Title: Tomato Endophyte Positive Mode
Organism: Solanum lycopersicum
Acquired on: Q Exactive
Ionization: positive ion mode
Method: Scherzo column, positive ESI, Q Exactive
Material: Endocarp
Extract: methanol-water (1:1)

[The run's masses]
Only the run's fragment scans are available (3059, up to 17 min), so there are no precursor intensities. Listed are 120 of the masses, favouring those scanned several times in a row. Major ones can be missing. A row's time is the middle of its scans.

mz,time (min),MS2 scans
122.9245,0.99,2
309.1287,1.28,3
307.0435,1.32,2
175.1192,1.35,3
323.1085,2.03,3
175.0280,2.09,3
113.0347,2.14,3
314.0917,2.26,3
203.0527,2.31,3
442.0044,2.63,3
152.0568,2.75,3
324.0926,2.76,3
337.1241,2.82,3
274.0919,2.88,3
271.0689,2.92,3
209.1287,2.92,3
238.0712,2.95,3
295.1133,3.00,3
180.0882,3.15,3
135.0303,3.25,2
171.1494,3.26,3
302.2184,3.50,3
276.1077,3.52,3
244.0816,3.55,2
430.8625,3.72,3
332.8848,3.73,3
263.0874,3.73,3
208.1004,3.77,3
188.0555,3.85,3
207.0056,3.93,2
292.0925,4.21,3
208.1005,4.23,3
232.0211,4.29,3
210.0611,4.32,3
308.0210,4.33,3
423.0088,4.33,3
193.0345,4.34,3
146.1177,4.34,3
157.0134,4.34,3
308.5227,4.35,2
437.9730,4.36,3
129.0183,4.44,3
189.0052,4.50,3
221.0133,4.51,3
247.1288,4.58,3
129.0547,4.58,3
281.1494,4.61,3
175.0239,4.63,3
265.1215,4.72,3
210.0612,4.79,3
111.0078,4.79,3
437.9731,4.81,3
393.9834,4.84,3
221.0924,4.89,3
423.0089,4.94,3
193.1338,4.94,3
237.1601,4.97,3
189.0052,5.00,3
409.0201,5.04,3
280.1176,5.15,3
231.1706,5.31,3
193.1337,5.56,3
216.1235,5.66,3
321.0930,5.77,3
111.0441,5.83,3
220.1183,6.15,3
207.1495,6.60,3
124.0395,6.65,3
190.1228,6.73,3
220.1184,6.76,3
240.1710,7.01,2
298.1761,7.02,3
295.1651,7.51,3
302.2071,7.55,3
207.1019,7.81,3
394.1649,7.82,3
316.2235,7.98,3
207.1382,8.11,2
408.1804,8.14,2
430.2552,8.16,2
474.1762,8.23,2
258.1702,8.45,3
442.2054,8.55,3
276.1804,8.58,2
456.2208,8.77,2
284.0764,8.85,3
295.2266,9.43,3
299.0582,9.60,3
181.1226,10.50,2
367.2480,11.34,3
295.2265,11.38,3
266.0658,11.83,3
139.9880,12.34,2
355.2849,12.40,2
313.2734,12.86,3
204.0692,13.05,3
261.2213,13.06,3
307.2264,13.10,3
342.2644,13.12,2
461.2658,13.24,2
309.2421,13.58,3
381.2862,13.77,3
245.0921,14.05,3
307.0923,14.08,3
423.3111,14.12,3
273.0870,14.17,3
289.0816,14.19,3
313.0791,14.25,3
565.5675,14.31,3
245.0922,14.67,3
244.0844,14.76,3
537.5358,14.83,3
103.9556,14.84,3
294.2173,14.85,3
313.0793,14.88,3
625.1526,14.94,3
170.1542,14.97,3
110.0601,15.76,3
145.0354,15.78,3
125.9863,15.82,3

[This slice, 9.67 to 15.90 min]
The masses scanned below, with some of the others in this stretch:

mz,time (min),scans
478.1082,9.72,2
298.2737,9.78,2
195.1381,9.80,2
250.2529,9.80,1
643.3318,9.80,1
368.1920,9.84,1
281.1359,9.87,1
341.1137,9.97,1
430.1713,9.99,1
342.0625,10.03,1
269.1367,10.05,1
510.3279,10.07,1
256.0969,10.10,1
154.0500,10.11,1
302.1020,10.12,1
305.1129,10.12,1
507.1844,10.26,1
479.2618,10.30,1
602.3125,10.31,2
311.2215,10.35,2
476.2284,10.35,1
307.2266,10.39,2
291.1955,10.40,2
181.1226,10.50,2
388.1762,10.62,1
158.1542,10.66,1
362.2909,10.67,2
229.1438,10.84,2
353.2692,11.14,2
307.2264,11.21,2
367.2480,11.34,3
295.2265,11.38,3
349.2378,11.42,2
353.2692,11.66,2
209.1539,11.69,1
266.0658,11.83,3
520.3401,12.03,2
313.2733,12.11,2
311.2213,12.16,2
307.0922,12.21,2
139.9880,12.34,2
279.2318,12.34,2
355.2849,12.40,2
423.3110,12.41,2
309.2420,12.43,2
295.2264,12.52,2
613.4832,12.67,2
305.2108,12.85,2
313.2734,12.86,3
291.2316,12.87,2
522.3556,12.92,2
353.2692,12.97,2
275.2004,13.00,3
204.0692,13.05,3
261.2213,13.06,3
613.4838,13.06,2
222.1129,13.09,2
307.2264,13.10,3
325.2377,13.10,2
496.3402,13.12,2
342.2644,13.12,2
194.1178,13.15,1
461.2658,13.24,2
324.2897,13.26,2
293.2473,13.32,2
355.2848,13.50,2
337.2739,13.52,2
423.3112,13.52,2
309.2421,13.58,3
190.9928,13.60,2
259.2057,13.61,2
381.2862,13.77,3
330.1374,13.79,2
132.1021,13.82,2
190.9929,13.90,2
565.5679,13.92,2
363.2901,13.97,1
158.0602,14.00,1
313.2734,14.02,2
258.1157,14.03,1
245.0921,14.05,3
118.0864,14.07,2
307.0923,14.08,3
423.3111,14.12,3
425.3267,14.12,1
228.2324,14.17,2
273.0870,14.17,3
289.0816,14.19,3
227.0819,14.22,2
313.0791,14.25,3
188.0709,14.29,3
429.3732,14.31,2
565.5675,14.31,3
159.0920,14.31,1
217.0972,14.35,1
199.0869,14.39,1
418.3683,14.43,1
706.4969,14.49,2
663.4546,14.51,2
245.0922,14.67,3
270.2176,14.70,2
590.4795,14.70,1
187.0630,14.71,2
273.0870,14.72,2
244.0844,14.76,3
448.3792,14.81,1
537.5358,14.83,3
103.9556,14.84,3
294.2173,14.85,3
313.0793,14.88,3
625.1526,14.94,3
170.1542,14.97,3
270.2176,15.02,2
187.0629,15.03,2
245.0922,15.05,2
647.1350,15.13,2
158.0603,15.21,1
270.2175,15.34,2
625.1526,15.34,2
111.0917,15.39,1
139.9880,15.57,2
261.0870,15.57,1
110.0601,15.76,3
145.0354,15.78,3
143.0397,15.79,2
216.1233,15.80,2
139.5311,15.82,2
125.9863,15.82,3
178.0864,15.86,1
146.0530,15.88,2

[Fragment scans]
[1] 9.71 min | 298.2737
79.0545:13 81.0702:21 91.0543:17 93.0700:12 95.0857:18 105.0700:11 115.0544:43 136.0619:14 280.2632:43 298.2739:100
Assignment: Ion formula C18H36NO2+; adduct and structure open. Confidence 0.98.
Fragment ions:
- 298.2739 = precursor
- 280.2632 = C18H34NO+ (H2O lost)
- 105.0700 = C8H9+
- 95.0857 = C7H11+
- 93.0700 = C7H9+
- 91.0543 = C7H7+
- 81.0702 = C6H9+
- 79.0545 = C6H7+

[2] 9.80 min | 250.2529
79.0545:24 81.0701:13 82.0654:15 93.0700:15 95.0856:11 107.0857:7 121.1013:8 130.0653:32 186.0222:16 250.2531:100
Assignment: Tentative composition C17H32N+. Confidence 0.70.
Fragment ions:
- 250.2531 = precursor
- 121.1013 = C9H13+ (C8H19N lost)
- 107.0857 = C8H11+ (C9H21N lost)
- 95.0856 = C7H11+ (C10H21N lost)
- 93.0700 = C7H9+ (C10H23N lost)
- 82.0654 = C5H8N+ (C12H24 lost)
- 81.0701 = C6H9+ (C11H23N lost)
- 79.0545 = C6H7+ (C11H25N lost)

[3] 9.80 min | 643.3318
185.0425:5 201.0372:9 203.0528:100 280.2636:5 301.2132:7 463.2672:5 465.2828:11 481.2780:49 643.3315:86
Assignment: Ion C30H52NaO13+, likely [M+Na]+ of C30H52O13; structure open. Confidence 0.97.
Fragment ions:
- 643.3315 = precursor
- 481.2780 = C24H42NaO8+ (C6H10O5 lost)
- 465.2828 = C24H42NaO7+ (C6H10O6 lost)
- 463.2672 = C24H40NaO7+ (C6H12O6 lost)
- 301.2132 = C18H30NaO2+
- 203.0528 = C6H12NaO6+
- 201.0372 = C6H10NaO6+
- 185.0425 = C6H10NaO5+
Ranked candidates for C30H52O13 [M+Na]+:
- CCCCCC=CCC=CCCCCCCCC(=O)OC1(OC2(CO)OC(CO)C(O)C2O)OC(CO)C(O)C(O)C1O: 0.17
- other: 0.83

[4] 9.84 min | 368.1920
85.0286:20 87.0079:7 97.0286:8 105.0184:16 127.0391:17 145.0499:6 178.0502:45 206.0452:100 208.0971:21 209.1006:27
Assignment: Tentative composition C15H30NO9+. This ion alone may not settle the call.

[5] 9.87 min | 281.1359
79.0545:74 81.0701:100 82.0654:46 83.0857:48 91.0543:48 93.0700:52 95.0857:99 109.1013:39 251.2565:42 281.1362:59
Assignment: Ion formula C13H22NaO5+; adduct and structure open. This ion alone may not settle the call. Confidence 0.94.
Fragment ions:
- 281.1362 = precursor
- 109.1013 = C8H13+ (C5H9NaO5 lost)
- 95.0857 = C7H11+ (C6H11NaO5 lost)
- 93.0700 = C7H9+ (C6H13NaO5 lost)
- 91.0543 = C7H7+
- 83.0857 = C6H11+ (C7H11NaO5 lost)
- 81.0701 = C6H9+
- 79.0545 = C6H7+

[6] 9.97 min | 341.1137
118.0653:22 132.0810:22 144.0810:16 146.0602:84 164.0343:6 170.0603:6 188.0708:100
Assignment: Ion C18H17N2O5+, likely [M+H]+ of C18H16N2O5; structure open. Confidence 1.00. Likely class: Carboxylic acids and derivatives.
Fragment ions:
- 188.0708 = C11H10NO2+ (C7H7NO3 lost)
- 170.0603 = C11H8NO+ (C7H9NO4 lost)
- 164.0343 = C8H6NO3+ (C10H11NO2 lost)
- 146.0602 = C9H8NO+ (C9H9NO4 lost)
- 144.0810 = C10H10N+ (C8H7NO5 lost)
- 132.0810 = C9H10N+
- 118.0653 = C8H8N+
Ranked candidates for C18H16N2O5 [M+H]+:
- O=C(O)c1ccc(O)c(NC(Cc2c[nH]c3ccccc23)C(=O)O)c1: 0.21
- other: 0.79

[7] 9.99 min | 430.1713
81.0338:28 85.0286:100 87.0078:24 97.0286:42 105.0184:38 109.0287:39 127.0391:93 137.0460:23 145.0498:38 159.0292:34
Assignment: Ion C19H28NO10+, likely [M+NH4]+ of C19H24O10; structure open. Confidence 0.95.
Fragment ions:
- 159.0292 = C6H7O5+
- 145.0498 = C6H9O4+
- 127.0391 = C6H7O3+
- 109.0287 = C6H5O2+
- 105.0184 = C3H5O4+
- 97.0286 = C5H5O2+
- 87.0078 = C3H3O3+
- 85.0286 = C4H5O2+
- 81.0338 = C5H5O+
Ranked candidates for C19H24O10 [M+NH4]+:
- C=CCc1ccc(OC2OC(COC(=O)CC(=O)O)C(O)C(O)C2O)c(OC)c1: 0.26
- other: 0.74

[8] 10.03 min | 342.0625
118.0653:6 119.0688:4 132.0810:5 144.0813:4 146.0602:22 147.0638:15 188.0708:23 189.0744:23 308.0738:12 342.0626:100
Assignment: Losses from the precursor: H2S to 308.0738. Fragments with one fitting formula: 144.0813 C10H10N+, 132.0810 C9H10N+, 118.0653 C8H8N+.

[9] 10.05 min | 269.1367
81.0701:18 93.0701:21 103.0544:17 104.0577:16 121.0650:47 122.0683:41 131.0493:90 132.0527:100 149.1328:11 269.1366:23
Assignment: Tentative composition C12H22NaO5+. This ion alone may not settle the call. Confidence 0.65.
Fragment ions:
- 269.1366 = precursor
- 149.1328 = C11H17+
- 131.0493 = C9H7O+
- 121.0650 = C8H9O+
- 103.0544 = C8H7+
- 93.0701 = C7H9+
- 81.0701 = C6H9+ (C6H13NaO5 lost)

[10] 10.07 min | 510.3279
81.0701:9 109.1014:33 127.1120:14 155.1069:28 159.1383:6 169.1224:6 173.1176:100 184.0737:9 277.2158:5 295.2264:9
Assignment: Ion C24H48NO10+, likely [M+NH4]+ of C24H44O10; structure open. Confidence 0.97.
Fragment ions:
- 277.2158 = C18H29O2+
- 173.1176 = C9H17O3+
- 169.1224 = C10H17O2+
- 159.1383 = C9H19O2+
- 155.1069 = C9H15O2+
- 127.1120 = C8H15O+
- 109.1014 = C8H13+
- 81.0701 = C6H9+

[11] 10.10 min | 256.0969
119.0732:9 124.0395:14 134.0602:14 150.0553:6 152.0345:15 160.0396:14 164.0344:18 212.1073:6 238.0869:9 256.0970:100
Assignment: Ion formula C15H14NO3+; adduct and structure open. Confidence 1.00.
Fragment ions:
- 256.0970 = precursor
- 238.0869 = C15H12NO2+ (H2O lost)
- 212.1073 = C14H14NO+ (CO2 lost)
- 164.0344 = C8H6NO3+ (C7H8 lost)
- 160.0396 = C9H6NO2+ (C6H8O lost)
- 152.0345 = C7H6NO3+ (C8H8 lost)
- 150.0553 = C8H8NO2+ (C7H6O lost)
- 134.0602 = C8H8NO+ (C7H6O2 lost)
- 124.0395 = C6H6NO2+ (C9H8O lost)
- 119.0732 = C8H9N+•

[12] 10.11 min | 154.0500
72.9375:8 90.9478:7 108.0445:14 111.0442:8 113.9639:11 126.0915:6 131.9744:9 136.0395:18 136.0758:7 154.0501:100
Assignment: Ion C7H8NO3+, likely [M+H]+ of C7H7NO3; structure open.

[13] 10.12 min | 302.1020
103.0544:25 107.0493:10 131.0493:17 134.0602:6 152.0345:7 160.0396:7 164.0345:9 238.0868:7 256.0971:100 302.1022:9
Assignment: Ion C16H16NO5+, likely [M+H]+ of C16H15NO5; structure open. Confidence 0.99.
Fragment ions:
- 302.1022 = precursor
- 256.0971 = C15H14NO3+ (CH2O2 lost)
- 238.0868 = C15H12NO2+ (CH2O2 + H2O lost)
- 164.0345 = C8H6NO3+ (C8H10O2 lost)
- 160.0396 = C9H6NO2+ (C7H10O3 lost)
- 152.0345 = C7H6NO3+ (C9H10O2 lost)
- 134.0602 = C8H8NO+ (C8H8O4 lost)
- 131.0493 = C9H7O+ (C7H9NO4 lost)
- 107.0493 = C7H7O+ (C9H9NO4 lost)
- 103.0544 = C8H7+ (C8H9NO5 lost)
Ranked candidates for C16H15NO5 [M+H]+:
- O=C(O)c1ccc(O)c(NC(Cc2ccccc2)C(=O)O)c1: 0.14
- other: 0.86

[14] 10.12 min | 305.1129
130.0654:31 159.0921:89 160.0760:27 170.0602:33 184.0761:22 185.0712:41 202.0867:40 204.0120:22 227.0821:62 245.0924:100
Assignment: Ion C15H17N2O5+, likely [M+H]+ of C15H16N2O5; structure open. Confidence 0.98.
Fragment ions:
- 245.0924 = C13H13N2O3+ (C2H4O2 lost)
- 227.0821 = C13H11N2O2+ (C2H6O3 lost)
- 202.0867 = C12H12NO2+ (C3H5NO3 lost)
- 185.0712 = C11H9N2O+ (C4H8O4 lost)
- 184.0761 = C12H10NO+ (C3H7NO4 lost)
- 170.0602 = C11H8NO+ (C4H9NO4 lost)
- 160.0760 = C10H10NO+ (C5H7NO4 lost)
- 159.0921 = C10H11N2+ (C5H6O5 lost)
- 130.0654 = C9H8N+ (C6H9NO5 lost)

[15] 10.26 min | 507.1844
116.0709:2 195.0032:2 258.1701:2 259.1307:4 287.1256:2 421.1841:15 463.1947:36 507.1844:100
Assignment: Ion C23H32NaO11+, likely [M+Na]+ of C23H32O11; structure open. Confidence 0.95.
Fragment ions:
- 507.1844 = precursor
- 463.1947 = C22H32NaO9+ (CO2 lost)
- 421.1841 = C20H30NaO8+ (C3H2O3 lost)
- 287.1256 = C15H20NaO4+
- 259.1307 = C14H20NaO3+

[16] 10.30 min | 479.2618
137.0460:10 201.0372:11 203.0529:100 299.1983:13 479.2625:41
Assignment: Ion C24H40NaO8+, likely [M+Na]+ of C24H40O8; structure open. Confidence 0.99.
Fragment ions:
- 479.2625 = precursor
- 299.1983 = C18H28NaO2+ (C6H12O6 lost)
- 203.0529 = C6H12NaO6+
- 201.0372 = C6H10NaO6+

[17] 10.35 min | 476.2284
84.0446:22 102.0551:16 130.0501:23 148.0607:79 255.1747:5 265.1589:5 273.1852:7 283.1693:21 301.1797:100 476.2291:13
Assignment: Ion formula C25H34NO8+; adduct and structure open. Confidence 0.92.
Fragment ions:
- 476.2291 = precursor
- 301.1797 = C19H25O3+ (C6H9NO5 lost)
- 283.1693 = C19H23O2+ (C6H11NO6 lost)
- 273.1852 = C18H25O2+
- 265.1589 = C19H21O+
- 255.1747 = C18H23O+
- 148.0607 = C5H10NO4+
- 130.0501 = C5H8NO3+
- 102.0551 = C4H8NO2+
- 84.0446 = C4H6NO+

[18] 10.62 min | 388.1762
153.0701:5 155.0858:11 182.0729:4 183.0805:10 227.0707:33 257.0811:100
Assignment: Ion formula C21H26NO6+; adduct and structure open. Confidence 0.99.
Fragment ions:
- 257.0811 = C15H13O4+ (C6H13NO2 lost)
- 227.0707 = C14H11O3+ (C7H15NO3 lost)
- 183.0805 = C13H11O+
- 155.0858 = C12H11+
- 153.0701 = C12H9+

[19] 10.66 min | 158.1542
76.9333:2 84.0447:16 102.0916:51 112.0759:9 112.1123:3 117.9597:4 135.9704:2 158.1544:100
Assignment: Ion C9H20NO+, likely [M+H]+ of C9H19NO; structure open. Confidence 0.95.
Fragment ions:
- 158.1544 = precursor
- 112.1123 = C7H14N+ (C2H6O lost)
- 102.0916 = C5H12NO+ (C4H8 lost)

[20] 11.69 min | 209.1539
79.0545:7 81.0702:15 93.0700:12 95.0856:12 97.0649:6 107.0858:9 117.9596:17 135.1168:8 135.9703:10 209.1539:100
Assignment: Ion formula C13H21O2+; adduct and structure open. A better scan would help confirm this. Confidence 0.98.
Fragment ions:
- 209.1539 = precursor
- 135.1168 = C10H15+ (C3H6O2 lost)
- 107.0858 = C8H11+ (C5H10O2 lost)
- 97.0649 = C6H9O+ (C7H12O lost)
- 95.0856 = C7H11+ (C6H10O2 lost)
- 93.0700 = C7H9+ (C6H12O2 lost)
- 81.0702 = C6H9+ (C7H12O2 lost)
- 79.0545 = C6H7+ (C7H14O2 lost)

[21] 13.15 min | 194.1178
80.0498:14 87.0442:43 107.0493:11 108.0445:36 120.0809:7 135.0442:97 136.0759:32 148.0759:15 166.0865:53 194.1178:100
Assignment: Ion C11H16NO2+, likely [M+H]+ of C11H15NO2; structure open. Confidence 0.85.
Fragment ions:
- 194.1178 = precursor
- 166.0865 = C9H12NO2+ (C2H4 lost)
- 148.0759 = C9H10NO+ (C2H6O lost)
- 136.0759 = C8H10NO+ (C3H6O lost)
- 135.0442 = C8H7O2+ (C3H9N lost)
- 120.0809 = C8H10N+ (C3H6O2 lost)
- 108.0445 = C6H6NO+ (C5H10O lost)
- 107.0493 = C7H7O+ (C4H9NO lost)
- 87.0442 = C4H7O2+ (C7H9N lost)
- 80.0498 = C5H6N+ (C6H10O2 lost)
Ranked candidates:
- isoproterenol, CC(C)NCC(O)c1ccc(O)c(O)c1 as [M+H-H2O]+: 0.05
- 2-phenyl-2-(propylamino)acetic acid, CCCNC(C(=O)O)c1ccccc1 as [M+H]+: 0.05
- 2-phenyl-2-(propan-2-ylamino)acetic acid, CC(C)NC(C(=O)O)c1ccccc1 as [M+H]+: 0.03
- other: 0.87

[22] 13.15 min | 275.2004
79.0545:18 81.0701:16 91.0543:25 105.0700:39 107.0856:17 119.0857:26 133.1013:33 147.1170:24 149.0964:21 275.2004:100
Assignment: Ion formula C18H27O2+; adduct and structure open. Possibly formed in the source. Confidence 1.00.
Fragment ions:
- 275.2004 = precursor
- 149.0964 = C10H13O+ (C8H14O lost)
- 147.1170 = C11H15+ (C7H12O2 lost)
- 133.1013 = C10H13+ (C8H14O2 lost)
- 119.0857 = C9H11+ (C9H16O2 lost)
- 107.0856 = C8H11+ (C10H16O2 lost)
- 105.0700 = C8H9+ (C10H18O2 lost)
- 91.0543 = C7H7+ (C11H20O2 lost)
- 81.0701 = C6H9+ (C12H18O2 lost)
- 79.0545 = C6H7+ (C12H20O2 lost)

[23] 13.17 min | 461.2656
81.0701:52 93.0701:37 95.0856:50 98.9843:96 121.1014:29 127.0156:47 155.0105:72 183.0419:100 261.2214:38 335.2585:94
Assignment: Ion C23H42O7P+, likely [M+H]+ of C23H41O7P; structure open. Confidence 0.99. Likely class: Glycerophospholipids.
Fragment ions:
- 335.2585 = C21H35O3+ (C2H7O4P lost)
- 261.2214 = C18H29O+
- 183.0419 = C5H12O5P+
- 155.0105 = C3H8O5P+
- 127.0156 = C2H8O4P+
- 121.1014 = C9H13+
- 98.9843 = H4O4P+
- 95.0856 = C7H11+
- 93.0701 = C7H9+
- 81.0701 = C6H9+
Ranked candidates for C23H41O7P [M+H]+:
- CCC=CCC=CCC=CCCCCCCCC(=O)OCC(O)COP(=O)(O)OCC: 0.43
- CCC=CCC=CCC=CCCCCCCCC(=O)OC(CO)COP(=O)(O)OCC (in silico): 0.04
- other: 0.53

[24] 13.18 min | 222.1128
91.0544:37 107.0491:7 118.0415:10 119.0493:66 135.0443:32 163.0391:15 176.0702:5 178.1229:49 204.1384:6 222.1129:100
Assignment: Ion formula C12H16NO3+; adduct and structure open. Confidence 1.00.
Fragment ions:
- 222.1129 = precursor
- 178.1229 = C11H16NO+ (CO2 lost)
- 176.0702 = C10H10NO2+ (C2H6O lost)
- 163.0391 = C9H7O3+ (C3H9N lost)
- 135.0443 = C8H7O2+ (C4H9NO lost)
- 119.0493 = C8H7O+ (C4H9NO2 lost)
- 118.0415 = C8H6O+•
- 107.0491 = C7H7O+ (C5H9NO2 lost)
- 91.0544 = C7H7+ (C5H9NO3 lost)

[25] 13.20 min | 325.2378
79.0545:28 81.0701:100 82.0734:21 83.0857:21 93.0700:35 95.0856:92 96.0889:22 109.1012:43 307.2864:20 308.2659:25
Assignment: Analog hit: Avocadene 1-acetate | C=CCCCCCCCCCCCC(O)CC(O)COC(C)=O | [M+H-H2O]+ | delta +13.9793 | +O -H2. Ion formula C19H33O4+. The scaffold is a hypothesis.
Fragment ions:
- 109.1012 = C8H13+
- 95.0856 = C7H11+
- 93.0700 = C7H9+
- 83.0857 = C6H11+
- 81.0701 = C6H9+
- 79.0545 = C6H7+

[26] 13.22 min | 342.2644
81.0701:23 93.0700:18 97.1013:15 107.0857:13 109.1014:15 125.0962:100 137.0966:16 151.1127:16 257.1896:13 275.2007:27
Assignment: Ion C19H36NO4+, likely [M+NH4]+ of C19H32O4; structure open. Confidence 0.99.
Fragment ions:
- 275.2007 = C18H27O2+
- 257.1896 = C18H25O+
- 151.1127 = C10H15O+ (C9H21NO3 lost)
- 137.0966 = C9H13O+
- 125.0962 = C8H13O+
- 109.1014 = C8H13+
- 107.0857 = C8H11+
- 97.1013 = C7H13+
- 93.0700 = C7H9+
- 81.0701 = C6H9+

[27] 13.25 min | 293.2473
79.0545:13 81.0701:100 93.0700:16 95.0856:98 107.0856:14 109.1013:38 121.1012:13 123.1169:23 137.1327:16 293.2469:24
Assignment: Ion C19H33O2+, likely [M+H]+ of C19H32O2; structure open. Confidence 0.93.
Fragment ions:
- 293.2469 = precursor
- 137.1327 = C10H17+ (C9H16O2 lost)
- 123.1169 = C9H15+ (C10H18O2 lost)
- 121.1012 = C9H13+ (C10H20O2 lost)
- 109.1013 = C8H13+ (C11H20O2 lost)
- 107.0856 = C8H11+ (C11H22O2 lost)
- 95.0856 = C7H11+ (C12H22O2 lost)
- 93.0700 = C7H9+
- 81.0701 = C6H9+
- 79.0545 = C6H7+

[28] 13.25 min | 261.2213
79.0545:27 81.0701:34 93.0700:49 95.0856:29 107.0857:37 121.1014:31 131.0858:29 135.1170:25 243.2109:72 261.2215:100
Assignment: Ion formula C18H29O+; adduct and structure open. Confidence 1.00.
Fragment ions:
- 261.2215 = precursor
- 243.2109 = C18H27+ (H2O lost)
- 135.1170 = C10H15+ (C8H14O lost)
- 131.0858 = C10H11+ (C8H18O lost)
- 121.1014 = C9H13+ (C9H16O lost)
- 107.0857 = C8H11+ (C10H18O lost)
- 95.0856 = C7H11+ (C11H18O lost)
- 93.0700 = C7H9+ (C11H20O lost)
- 81.0701 = C6H9+ (C12H20O lost)
- 79.0545 = C6H7+ (C12H22O lost)

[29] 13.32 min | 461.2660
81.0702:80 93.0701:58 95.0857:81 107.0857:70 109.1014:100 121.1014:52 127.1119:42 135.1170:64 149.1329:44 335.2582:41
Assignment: [M+H]+ of C23H41O7P; a weak lead is CCC=CCC=CCC=CCCCCCCCC(=O)OCC(O)COP(=O)(O)OCC or something close to it. A better scan would help confirm this. Confidence 0.52.
Fragment ions:
- 335.2582 = C21H35O3+ (C2H7O4P lost)
- 149.1329 = C11H17+
- 135.1170 = C10H15+
- 127.1119 = C8H15O+
- 121.1014 = C9H13+
- 109.1014 = C8H13+
- 107.0857 = C8H11+
- 95.0857 = C7H11+
- 93.0701 = C7H9+
- 81.0702 = C6H9+
Ranked candidates for C23H41O7P [M+H]+:
- CCC=CCC=CCC=CCCCCCCCC(=O)OCC(O)COP(=O)(O)OCC: 0.39
- CCC=CCC=CCC=CCCCCCCCC(=O)OC(CO)COP(=O)(O)OCC (in silico): 0.03
- other: 0.58

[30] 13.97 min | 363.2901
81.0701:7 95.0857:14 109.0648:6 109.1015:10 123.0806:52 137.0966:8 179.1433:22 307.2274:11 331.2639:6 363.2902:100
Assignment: Ion C23H39O3+, likely [M+H]+ of C23H38O3; structure open. Confidence 0.72.
Fragment ions:
- 363.2902 = precursor
- 331.2639 = C22H35O2+ (CH4O lost)
- 307.2274 = C19H31O3+ (C4H8 lost)
- 179.1433 = C12H19O+ (C11H20O2 lost)
- 137.0966 = C9H13O+
- 123.0806 = C8H11O+
- 109.1015 = C8H13+
- 109.0648 = C7H9O+
- 95.0857 = C7H11+
- 81.0701 = C6H9+
Ranked candidates for C23H38O3 [M+H]+:
- methyl 11-(3,4-dimethyl-5-pentylfuran-2-yl)undec-10-enoate, CCCCCc1oc(C=CCCCCCCCCC(=O)OC)c(C)c1C: 0.29
- other: 0.71

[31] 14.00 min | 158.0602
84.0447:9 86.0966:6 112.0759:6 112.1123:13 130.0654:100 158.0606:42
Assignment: Ion formula C10H8NO+; adduct and structure open. Confidence 0.98.
Fragment ions:
- 158.0606 = precursor
- 130.0654 = C9H8N+ (CO lost)

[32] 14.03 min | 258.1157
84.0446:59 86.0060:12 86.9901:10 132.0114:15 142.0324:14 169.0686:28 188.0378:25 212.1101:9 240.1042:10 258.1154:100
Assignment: Ion formula C12H20NO3S+; adduct and structure open. Confidence 0.91. Likely class: Carboxylic acids and derivatives.
Fragment ions:
- 258.1154 = precursor
- 212.1101 = C11H18NOS+ (CH2O2 lost)
- 188.0378 = C7H10NO3S+ (C5H10 lost)
- 169.0686 = C9H13OS+ (C3H7NO2 lost)
- 142.0324 = C6H8NOS+ (C6H12O2 lost)
- 132.0114 = C4H6NO2S+ (C8H14O lost)
- 86.9901 = C3H3OS+ (C9H17NO2 lost)
- 86.0060 = C3H4NS+ (C9H16O3 lost)
- 84.0446 = C4H6NO+ (C8H14O2S lost)

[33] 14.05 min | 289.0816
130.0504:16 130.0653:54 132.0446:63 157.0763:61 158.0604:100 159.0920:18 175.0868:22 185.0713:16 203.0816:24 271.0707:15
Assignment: Ion formula C14H13N2O5+; adduct and structure open. Confidence 0.97.
Fragment ions:
- 271.0707 = C14H11N2O4+ (H2O lost)
- 203.0816 = C11H11N2O2+ (C3H2O3 lost)
- 185.0713 = C11H9N2O+ (C3H4O4 lost)
- 175.0868 = C10H11N2O+ (C4H2O4 lost)
- 159.0920 = C10H11N2+ (C4H2O5 lost)
- 158.0604 = C10H8NO+ (C4H5NO4 lost)
- 157.0763 = C10H9N2+ (C4H4O5 lost)
- 132.0446 = C8H6NO+ (C6H7NO4 lost)
- 130.0653 = C9H8N+ (C5H5NO5 lost)
- 130.0504 = C5H8NO3+ (C9H5NO2 lost)

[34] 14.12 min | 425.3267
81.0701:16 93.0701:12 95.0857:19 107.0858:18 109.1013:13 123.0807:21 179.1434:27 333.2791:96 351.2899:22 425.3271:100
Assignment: Ion C25H45O5+, likely [M+H]+ of C25H44O5; structure open. Confidence 0.82. Likely class: Fatty Acyls.
Fragment ions:
- 425.3271 = precursor
- 351.2899 = C22H39O3+ (C3H6O2 lost)
- 333.2791 = C22H37O2+ (C3H8O3 lost)
- 179.1434 = C12H19O+
- 123.0807 = C8H11O+
- 109.1013 = C8H13+
- 107.0858 = C8H11+
- 95.0857 = C7H11+
- 93.0701 = C7H9+
- 81.0701 = C6H9+
Ranked candidates for C25H44O5 [M+H]+:
- CCCCCc1oc(CCCCCCCCCCC(=O)OCC(O)CO)c(C)c1C (in silico): 0.08
- CCCCCc1oc(CCCCCCCCCCC(=O)OC(CO)CO)c(C)c1C (in silico): 0.03
- other: 0.89

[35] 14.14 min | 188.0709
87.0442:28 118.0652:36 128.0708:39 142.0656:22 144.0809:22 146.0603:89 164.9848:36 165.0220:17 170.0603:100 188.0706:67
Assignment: Ion formula C11H10NO2+; adduct and structure open. Confidence 1.00.
Fragment ions:
- 188.0706 = precursor
- 170.0603 = C11H8NO+ (H2O lost)
- 146.0603 = C9H8NO+ (C2H2O lost)
- 144.0809 = C10H10N+ (CO2 lost)
- 142.0656 = C10H8N+ (CH2O2 lost)
- 118.0652 = C8H8N+ (C3H2O2 lost)

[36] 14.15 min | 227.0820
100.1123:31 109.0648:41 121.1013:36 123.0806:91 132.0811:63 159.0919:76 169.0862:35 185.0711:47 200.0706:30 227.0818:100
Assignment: Ion formula C13H11N2O2+; adduct and structure open.

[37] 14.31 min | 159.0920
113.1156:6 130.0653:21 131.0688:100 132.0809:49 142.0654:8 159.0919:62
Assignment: Ion C10H11N2+, likely [M+H]+ of C10H10N2; structure open.

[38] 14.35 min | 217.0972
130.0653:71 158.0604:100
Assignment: Ion C12H13N2O2+, likely [M+H]+ of C12H12N2O2; structure open. Confidence 0.89.
Fragment ions:
- 158.0604 = C10H8NO+ (C2H5NO lost)
- 130.0653 = C9H8N+ (C3H5NO2 lost)

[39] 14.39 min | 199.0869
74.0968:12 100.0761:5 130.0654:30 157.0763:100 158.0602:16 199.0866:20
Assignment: Ion formula C12H11N2O+; adduct and structure open. Confidence 0.99.
Fragment ions:
- 199.0866 = precursor
- 158.0602 = C10H8NO+ (C2H3N lost)
- 157.0763 = C10H9N2+ (C2H2O lost)
- 130.0654 = C9H8N+ (C3H3NO lost)
Ranked candidates for C12H10N2O [M+H]+:
- Pimprinine, Cc1ncc(-c2c[nH]c3ccccc23)o1: 0.34
- other: 0.66

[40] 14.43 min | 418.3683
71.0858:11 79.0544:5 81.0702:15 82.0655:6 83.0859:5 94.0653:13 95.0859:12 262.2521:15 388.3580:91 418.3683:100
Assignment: Ion formula C27H48NO2+; adduct and structure open. Confidence 0.92.
Fragment ions:
- 418.3683 = precursor
- 388.3580 = C26H46NO+ (CH2O lost)
- 95.0859 = C7H11+
- 94.0653 = C6H8N+
- 83.0859 = C6H11+
- 82.0655 = C5H8N+
- 81.0702 = C6H9+
- 79.0544 = C6H7+
- 71.0858 = C5H11+

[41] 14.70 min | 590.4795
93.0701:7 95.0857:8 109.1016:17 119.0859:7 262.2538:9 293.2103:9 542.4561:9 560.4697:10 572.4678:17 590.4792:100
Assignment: Ion formula C36H64NO5+; adduct and structure open. Confidence 0.94.
Fragment ions:
- 590.4792 = precursor
- 572.4678 = C36H62NO4+ (H2O lost)
- 560.4697 = C35H62NO4+ (CH2O lost)
- 542.4561 = C35H60NO3+ (CH4O2 lost)
- 293.2103 = C18H29O3+
- 262.2538 = C18H32N+
- 119.0859 = C9H11+
- 109.1016 = C8H13+
- 95.0857 = C7H11+
- 93.0701 = C7H9+

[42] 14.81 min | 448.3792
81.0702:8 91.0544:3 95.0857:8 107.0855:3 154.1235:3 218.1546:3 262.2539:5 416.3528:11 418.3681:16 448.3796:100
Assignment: Tentative composition C28H50NO3+. Confidence 0.53.
Fragment ions:
- 448.3796 = precursor
- 418.3681 = C27H48NO2+ (CH2O lost)
- 416.3528 = C27H46NO2+ (CH4O lost)
- 262.2539 = C18H32N+ (C10H18O3 lost)
- 218.1546 = C14H20NO+
- 154.1235 = C9H16NO+
- 107.0855 = C8H11+
- 95.0857 = C7H11+
- 91.0544 = C7H7+
- 81.0702 = C6H9+

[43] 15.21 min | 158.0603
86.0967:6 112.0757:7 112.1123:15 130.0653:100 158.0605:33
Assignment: Ion formula C10H8NO+; adduct and structure open. Confidence 0.98.
Fragment ions:
- 158.0605 = precursor
- 130.0653 = C9H8N+ (CO lost)

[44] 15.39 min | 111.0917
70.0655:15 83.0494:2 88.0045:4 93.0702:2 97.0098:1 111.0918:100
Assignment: Ion formula C6H11N2+; adduct and structure open. Confidence 0.99.
Fragment ions:
- 111.0918 = precursor
- 70.0655 = C4H8N+ (C2H3N lost)

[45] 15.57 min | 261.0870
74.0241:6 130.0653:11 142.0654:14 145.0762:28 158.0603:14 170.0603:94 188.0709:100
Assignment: Tentative composition C13H13N2O4+. Confidence 0.62.
Fragment ions:
- 188.0709 = C11H10NO2+ (C2H3NO2 lost)
- 170.0603 = C11H8NO+ (C2H5NO3 lost)
- 158.0603 = C10H8NO+ (C3H5NO3 lost)
- 145.0762 = C9H9N2+ (C4H4O4 lost)
- 142.0654 = C10H8N+ (C3H5NO4 lost)
- 130.0653 = C9H8N+ (C4H5NO4 lost)
- 74.0241 = C2H4NO2+ (C11H9NO2 lost)
Ranked candidates for C13H12N2O4 [M+H]+:
- O=C(O)C1Cc2c([nH]c3ccccc23)C(C(=O)O)N1: 0.38
- O=CC(=O)NC(Cc1c[nH]c2ccccc12)C(=O)O (in silico): 0.04
- other: 0.58

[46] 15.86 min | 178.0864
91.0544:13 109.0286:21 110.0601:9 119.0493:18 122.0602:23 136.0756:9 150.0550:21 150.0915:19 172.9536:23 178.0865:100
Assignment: Ion formula C10H12NO2+; adduct and structure open. Confidence 1.00.
Fragment ions:
- 178.0865 = precursor
- 150.0915 = C9H12NO+ (CO lost)
- 150.0550 = C8H8NO2+ (C2H4 lost)
- 136.0756 = C8H10NO+ (C2H2O lost)
- 122.0602 = C7H8NO+ (C3H4O lost)
- 119.0493 = C8H7O+ (C2H5NO lost)
- 110.0601 = C6H8NO+ (C4H4O lost)
- 109.0286 = C6H5O2+ (C4H7N lost)
- 91.0544 = C7H7+ (C3H5NO2 lost)
Ranked candidates for C10H13NO3 [M+H-H2O]+:
- N-Acetyldopamine, CC(=O)NCCc1ccc(O)c(O)c1: 0.29
- other: 0.71

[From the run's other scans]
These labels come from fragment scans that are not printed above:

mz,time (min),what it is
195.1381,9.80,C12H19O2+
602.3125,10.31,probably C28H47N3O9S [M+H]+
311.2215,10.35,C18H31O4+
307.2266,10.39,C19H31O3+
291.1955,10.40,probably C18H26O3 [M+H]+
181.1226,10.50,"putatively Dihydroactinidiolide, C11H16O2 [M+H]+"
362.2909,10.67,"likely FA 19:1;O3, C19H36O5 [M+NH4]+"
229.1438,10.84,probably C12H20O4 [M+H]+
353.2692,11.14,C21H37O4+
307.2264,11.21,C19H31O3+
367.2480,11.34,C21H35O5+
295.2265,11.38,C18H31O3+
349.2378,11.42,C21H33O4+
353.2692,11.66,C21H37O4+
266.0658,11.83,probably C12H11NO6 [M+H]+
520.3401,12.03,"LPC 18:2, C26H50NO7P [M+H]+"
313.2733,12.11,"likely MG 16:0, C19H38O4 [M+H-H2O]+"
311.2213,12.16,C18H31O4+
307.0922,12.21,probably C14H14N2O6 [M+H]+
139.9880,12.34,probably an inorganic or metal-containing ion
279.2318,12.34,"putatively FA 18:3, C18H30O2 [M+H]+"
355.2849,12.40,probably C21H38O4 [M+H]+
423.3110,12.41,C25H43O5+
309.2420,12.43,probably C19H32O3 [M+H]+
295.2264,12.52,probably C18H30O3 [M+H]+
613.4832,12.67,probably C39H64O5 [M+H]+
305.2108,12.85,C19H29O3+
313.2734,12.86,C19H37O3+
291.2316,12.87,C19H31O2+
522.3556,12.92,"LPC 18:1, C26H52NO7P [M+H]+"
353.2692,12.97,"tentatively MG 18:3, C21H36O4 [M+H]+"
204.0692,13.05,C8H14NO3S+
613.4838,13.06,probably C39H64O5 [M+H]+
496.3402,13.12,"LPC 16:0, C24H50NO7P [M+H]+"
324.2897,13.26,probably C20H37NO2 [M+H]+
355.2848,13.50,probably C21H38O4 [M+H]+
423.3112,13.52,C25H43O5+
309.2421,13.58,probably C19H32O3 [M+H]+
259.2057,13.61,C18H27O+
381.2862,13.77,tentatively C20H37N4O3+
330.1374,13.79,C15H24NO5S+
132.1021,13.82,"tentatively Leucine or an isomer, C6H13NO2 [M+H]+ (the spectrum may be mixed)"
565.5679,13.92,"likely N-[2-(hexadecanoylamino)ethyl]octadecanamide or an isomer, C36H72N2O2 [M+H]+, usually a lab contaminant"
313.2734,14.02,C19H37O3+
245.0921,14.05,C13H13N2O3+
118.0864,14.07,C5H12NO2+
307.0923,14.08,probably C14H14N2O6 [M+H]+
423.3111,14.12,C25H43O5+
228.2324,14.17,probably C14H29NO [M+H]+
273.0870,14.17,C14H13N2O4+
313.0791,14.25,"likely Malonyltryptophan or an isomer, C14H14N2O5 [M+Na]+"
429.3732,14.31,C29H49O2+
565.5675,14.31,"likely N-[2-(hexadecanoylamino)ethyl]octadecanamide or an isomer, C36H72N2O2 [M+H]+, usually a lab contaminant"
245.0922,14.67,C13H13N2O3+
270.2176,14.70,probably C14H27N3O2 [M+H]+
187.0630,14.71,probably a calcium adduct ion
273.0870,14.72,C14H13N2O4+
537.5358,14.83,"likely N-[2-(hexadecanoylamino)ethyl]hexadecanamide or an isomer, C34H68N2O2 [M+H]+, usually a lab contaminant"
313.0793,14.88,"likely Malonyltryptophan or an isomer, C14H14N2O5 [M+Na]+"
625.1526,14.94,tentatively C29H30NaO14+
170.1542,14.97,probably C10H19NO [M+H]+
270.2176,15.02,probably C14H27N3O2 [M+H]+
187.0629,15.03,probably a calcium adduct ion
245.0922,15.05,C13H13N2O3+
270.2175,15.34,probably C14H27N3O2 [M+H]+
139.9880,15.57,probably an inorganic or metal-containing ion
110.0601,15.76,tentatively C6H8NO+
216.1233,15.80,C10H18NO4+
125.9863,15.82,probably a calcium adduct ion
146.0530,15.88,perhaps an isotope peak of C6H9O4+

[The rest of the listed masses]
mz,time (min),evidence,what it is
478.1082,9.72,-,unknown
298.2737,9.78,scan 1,C18H36NO2+
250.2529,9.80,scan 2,tentatively C17H32N+
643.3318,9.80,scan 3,probably C30H52O13 [M+Na]+
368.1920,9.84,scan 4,tentatively C15H30NO9+
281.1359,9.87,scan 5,probably C13H22NaO5+
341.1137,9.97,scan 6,probably C18H16N2O5 [M+H]+
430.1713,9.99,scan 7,probably C19H24O10 [M+NH4]+
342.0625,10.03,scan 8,unknown
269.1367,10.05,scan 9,tentatively C12H22NaO5+
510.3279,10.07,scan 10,probably C24H44O10 [M+NH4]+
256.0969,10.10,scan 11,C15H14NO3+
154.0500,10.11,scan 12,probably C7H7NO3 [M+H]+
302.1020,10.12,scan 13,probably C16H15NO5 [M+H]+
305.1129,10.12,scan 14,probably C15H16N2O5 [M+H]+
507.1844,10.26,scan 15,probably C23H32O11 [M+Na]+
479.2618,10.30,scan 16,probably C24H40O8 [M+Na]+
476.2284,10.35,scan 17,C25H34NO8+
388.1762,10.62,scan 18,C21H26NO6+
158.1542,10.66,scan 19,probably C9H19NO [M+H]+
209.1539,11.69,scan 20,probably C13H21O2+
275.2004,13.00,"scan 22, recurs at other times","C18H27O2+ (perhaps background, or a peak's tail)"
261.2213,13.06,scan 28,C18H29O+
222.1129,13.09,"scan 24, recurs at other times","C12H16NO3+ (perhaps background, or a peak's tail)"
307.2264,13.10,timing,probably [M+H-H2O]+ of the molecule that gives 342.2644 (C19H32O4)
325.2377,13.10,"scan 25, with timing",probably [M+H]+ of the molecule that gives 342.2644 (C19H32O4)
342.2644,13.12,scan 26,probably C19H32O4 [M+NH4]+
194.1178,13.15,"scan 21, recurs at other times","probably C11H15NO2 [M+H]+ (perhaps background, or a peak's tail)"
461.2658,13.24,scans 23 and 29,"tentatively CCC=CCC=CCC=CCCCCCCCC(=O)OCC(O)COP(=O)(O)OCC or an isomer, C23H41O7P [M+H]+"
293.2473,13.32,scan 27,probably C19H32O2 [M+H]+
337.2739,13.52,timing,probably [M+H-H2O]+ of the molecule that gives 355.2848 (C21H38O4)
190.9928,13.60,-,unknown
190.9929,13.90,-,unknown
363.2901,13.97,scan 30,probably C23H38O3 [M+H]+
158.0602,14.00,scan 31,C10H8NO+
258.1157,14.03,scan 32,C12H20NO3S+
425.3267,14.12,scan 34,probably C25H44O5 [M+H]+
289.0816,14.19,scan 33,C14H13N2O5+
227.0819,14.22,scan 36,probably C13H11N2O2+
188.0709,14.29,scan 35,C11H10NO2+
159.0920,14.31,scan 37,probably C10H10N2 [M+H]+
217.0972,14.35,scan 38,probably C12H12N2O2 [M+H]+
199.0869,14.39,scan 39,C12H11N2O+
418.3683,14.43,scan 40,C27H48NO2+
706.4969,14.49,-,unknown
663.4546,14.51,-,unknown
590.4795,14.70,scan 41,C36H64NO5+
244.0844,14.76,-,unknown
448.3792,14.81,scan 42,tentatively C28H50NO3+
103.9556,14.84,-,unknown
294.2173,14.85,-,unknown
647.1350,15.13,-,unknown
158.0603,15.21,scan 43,C10H8NO+
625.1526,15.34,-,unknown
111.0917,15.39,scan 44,C6H11N2+
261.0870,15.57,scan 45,tentatively C13H13N2O4+
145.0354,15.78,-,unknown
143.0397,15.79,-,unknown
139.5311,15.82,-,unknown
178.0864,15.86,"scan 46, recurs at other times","C10H12NO2+ (perhaps background, or a peak's tail)"

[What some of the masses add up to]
- At 13.12 min, 3 masses probably come from one molecule, C19H32O4: 342.2644 [M+NH4]+, 325.2377 [M+H]+ and 307.2264 [M+H-H2O]+.
- At 13.50 min, 2 masses probably come from one molecule, C21H38O4: 355.2848 [M+H]+ and 337.2739 [M+H-H2O]+.